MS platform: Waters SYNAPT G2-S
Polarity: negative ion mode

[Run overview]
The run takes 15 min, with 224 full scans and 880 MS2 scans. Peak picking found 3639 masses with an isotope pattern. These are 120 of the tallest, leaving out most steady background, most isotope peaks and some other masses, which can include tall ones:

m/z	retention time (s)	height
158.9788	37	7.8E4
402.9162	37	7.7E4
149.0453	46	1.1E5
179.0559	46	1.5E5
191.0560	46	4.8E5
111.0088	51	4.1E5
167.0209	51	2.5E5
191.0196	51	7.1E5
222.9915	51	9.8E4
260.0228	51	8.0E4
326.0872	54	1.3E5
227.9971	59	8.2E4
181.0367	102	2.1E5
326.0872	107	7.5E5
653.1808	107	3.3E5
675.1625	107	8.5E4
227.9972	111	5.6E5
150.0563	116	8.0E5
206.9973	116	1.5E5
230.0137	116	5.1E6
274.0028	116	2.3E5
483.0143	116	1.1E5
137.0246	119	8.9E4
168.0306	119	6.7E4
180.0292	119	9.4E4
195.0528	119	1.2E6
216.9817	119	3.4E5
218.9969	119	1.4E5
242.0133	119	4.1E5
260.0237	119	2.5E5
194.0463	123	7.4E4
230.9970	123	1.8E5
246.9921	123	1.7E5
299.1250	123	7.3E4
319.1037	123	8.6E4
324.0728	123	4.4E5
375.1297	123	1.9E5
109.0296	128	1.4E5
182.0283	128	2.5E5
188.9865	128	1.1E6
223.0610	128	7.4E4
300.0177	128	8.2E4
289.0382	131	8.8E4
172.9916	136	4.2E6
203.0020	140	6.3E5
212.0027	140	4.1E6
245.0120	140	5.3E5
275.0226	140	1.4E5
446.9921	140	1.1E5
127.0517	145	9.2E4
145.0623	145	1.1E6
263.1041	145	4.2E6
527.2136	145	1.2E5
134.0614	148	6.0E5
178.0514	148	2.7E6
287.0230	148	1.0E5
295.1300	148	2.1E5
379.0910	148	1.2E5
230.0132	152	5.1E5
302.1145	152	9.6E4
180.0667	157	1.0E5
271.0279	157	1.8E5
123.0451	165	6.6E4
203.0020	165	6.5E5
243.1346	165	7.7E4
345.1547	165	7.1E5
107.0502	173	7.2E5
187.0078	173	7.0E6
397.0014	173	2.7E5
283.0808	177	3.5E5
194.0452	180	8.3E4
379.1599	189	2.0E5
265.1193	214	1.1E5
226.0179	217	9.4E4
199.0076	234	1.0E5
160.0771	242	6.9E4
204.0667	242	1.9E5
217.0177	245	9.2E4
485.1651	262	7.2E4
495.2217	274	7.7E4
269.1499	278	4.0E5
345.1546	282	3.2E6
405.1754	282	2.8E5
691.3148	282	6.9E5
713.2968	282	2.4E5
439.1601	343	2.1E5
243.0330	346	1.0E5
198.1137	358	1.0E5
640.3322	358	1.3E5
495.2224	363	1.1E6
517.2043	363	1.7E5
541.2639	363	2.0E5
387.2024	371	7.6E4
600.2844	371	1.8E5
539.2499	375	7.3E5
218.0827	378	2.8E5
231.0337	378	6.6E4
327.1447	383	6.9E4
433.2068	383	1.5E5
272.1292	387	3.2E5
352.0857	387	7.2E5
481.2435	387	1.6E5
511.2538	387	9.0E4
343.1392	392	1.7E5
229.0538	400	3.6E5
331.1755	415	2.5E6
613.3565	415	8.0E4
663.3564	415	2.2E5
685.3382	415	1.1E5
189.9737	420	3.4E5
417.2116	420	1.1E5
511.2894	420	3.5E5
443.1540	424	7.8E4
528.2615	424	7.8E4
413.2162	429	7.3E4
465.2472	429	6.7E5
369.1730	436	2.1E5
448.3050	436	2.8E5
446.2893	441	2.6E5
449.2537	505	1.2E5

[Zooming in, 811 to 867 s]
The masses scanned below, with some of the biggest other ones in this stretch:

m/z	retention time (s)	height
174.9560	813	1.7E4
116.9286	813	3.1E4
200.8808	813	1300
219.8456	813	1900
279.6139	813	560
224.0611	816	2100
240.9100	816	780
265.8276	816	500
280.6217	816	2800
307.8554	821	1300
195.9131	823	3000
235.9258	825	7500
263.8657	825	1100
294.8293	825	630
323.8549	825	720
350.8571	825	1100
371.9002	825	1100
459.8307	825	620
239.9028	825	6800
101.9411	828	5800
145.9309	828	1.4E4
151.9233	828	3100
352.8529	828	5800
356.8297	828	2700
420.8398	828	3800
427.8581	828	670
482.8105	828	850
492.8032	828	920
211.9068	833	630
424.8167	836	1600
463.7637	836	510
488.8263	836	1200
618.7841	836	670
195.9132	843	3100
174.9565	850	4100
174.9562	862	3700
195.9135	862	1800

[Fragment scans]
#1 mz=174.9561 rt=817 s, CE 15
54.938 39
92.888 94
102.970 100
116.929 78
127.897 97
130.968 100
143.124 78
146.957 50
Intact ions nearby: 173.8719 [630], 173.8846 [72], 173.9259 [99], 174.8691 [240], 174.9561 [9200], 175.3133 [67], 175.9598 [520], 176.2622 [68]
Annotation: Likely inorganic or metal-containing ion. A better scan would help confirm this.

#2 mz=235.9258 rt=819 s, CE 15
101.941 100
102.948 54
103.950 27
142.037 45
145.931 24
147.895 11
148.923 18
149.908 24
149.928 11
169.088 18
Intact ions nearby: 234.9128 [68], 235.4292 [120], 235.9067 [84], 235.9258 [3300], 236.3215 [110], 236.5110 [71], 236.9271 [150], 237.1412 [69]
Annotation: Likely inorganic or metal-containing ion. A better scan would help confirm this.

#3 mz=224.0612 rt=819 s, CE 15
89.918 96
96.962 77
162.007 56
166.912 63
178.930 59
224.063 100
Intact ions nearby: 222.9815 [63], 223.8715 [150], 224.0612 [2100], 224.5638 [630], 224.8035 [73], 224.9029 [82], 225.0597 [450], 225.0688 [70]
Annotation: Likely multiply charged ion. Another ion of the same compound would help confirm this.

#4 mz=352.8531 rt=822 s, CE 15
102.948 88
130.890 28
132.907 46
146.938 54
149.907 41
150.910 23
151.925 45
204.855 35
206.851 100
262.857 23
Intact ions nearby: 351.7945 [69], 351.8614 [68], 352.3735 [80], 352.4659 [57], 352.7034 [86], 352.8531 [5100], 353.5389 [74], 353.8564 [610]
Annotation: Likely inorganic or metal-containing ion. A better scan would help confirm this.

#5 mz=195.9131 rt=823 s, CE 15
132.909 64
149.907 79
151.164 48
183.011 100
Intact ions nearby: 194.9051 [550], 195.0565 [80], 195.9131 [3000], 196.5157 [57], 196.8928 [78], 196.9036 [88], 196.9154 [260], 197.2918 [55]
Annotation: The ion is C5HCl3NO-. A better scan would help confirm this. Much of the strong signal is not assigned to this ion.

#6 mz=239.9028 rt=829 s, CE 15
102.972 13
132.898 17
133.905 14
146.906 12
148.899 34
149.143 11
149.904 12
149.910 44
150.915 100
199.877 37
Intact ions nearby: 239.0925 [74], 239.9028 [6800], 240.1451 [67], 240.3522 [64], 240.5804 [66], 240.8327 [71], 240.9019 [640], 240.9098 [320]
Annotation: Likely inorganic or metal-containing ion. A better scan would help confirm this.

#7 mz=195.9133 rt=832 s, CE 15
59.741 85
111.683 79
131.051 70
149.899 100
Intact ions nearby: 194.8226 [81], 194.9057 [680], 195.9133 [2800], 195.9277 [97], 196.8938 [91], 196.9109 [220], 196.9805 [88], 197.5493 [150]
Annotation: The ion is C5HCl3NO-. A better scan would help confirm this. Much of the strong signal is not assigned to this ion.

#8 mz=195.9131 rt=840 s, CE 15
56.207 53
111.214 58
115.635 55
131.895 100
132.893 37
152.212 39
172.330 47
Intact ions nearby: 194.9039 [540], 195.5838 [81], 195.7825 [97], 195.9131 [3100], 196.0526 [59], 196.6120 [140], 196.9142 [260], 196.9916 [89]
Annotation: Likely inorganic or metal-containing ion.

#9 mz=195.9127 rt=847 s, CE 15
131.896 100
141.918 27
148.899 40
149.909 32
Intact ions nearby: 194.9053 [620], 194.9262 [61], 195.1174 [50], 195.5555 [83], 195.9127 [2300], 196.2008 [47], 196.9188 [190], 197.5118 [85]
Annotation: Likely inorganic or metal-containing ion. A better scan would help confirm this.

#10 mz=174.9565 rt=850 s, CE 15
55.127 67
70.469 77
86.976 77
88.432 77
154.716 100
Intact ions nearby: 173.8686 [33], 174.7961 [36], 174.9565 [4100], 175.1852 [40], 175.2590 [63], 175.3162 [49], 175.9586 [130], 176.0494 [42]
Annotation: Likely inorganic or metal-containing ion. A better scan would help confirm this.

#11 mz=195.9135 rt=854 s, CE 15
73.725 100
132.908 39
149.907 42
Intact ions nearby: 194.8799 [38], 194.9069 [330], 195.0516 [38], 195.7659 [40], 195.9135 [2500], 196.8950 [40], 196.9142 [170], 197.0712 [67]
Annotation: Likely inorganic or metal-containing ion.

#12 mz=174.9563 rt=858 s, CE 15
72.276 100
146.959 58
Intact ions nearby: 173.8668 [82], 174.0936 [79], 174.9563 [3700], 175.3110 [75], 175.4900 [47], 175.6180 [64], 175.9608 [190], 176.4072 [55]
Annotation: Likely inorganic or metal-containing ion. A better scan would help confirm this.

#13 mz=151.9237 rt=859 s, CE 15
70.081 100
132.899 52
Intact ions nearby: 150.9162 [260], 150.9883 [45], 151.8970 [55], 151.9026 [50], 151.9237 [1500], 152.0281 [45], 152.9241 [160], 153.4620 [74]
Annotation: Likely inorganic or metal-containing ion. A better scan would help confirm this.

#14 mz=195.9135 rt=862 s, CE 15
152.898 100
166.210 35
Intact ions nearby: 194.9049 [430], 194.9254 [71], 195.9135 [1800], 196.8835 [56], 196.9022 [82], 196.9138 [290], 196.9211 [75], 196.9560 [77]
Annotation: Tentative composition C5HCl3NO-. A better scan would help confirm this. Much of the strong signal is not assigned to this ion.

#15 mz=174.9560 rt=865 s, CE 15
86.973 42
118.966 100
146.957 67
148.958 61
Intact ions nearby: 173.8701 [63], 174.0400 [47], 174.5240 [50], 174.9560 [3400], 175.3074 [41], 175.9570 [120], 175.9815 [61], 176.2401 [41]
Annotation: Likely inorganic or metal-containing ion. A better scan would help confirm this.

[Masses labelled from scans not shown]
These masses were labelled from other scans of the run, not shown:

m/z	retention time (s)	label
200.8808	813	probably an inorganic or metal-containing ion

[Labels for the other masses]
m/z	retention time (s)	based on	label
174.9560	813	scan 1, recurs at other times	probably an inorganic or metal-containing ion (perhaps background, or a peak's tail)
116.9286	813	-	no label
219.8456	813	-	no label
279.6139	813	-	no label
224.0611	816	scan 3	probably a multiply charged ion
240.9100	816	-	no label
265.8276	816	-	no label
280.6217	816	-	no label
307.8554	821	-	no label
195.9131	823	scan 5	probably C5HCl3NO- (the spectrum may be mixed)
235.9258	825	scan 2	probably an inorganic or metal-containing ion
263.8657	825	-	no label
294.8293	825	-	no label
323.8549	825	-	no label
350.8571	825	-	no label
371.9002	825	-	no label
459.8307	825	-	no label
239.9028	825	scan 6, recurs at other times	probably an inorganic or metal-containing ion (perhaps background, or a peak's tail)
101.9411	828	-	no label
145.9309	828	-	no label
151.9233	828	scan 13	probably an inorganic or metal-containing ion
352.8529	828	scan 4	probably an inorganic or metal-containing ion
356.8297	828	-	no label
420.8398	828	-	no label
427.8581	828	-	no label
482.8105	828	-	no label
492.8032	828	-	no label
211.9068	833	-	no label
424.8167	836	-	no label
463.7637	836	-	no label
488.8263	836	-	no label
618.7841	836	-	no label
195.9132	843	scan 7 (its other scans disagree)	probably C5HCl3NO- (the spectrum may be mixed)
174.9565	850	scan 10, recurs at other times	probably an inorganic or metal-containing ion (perhaps background, or a peak's tail)
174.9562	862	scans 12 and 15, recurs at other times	probably an inorganic or metal-containing ion (perhaps background, or a peak's tail)
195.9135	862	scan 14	tentatively C5HCl3NO- (the spectrum may be mixed)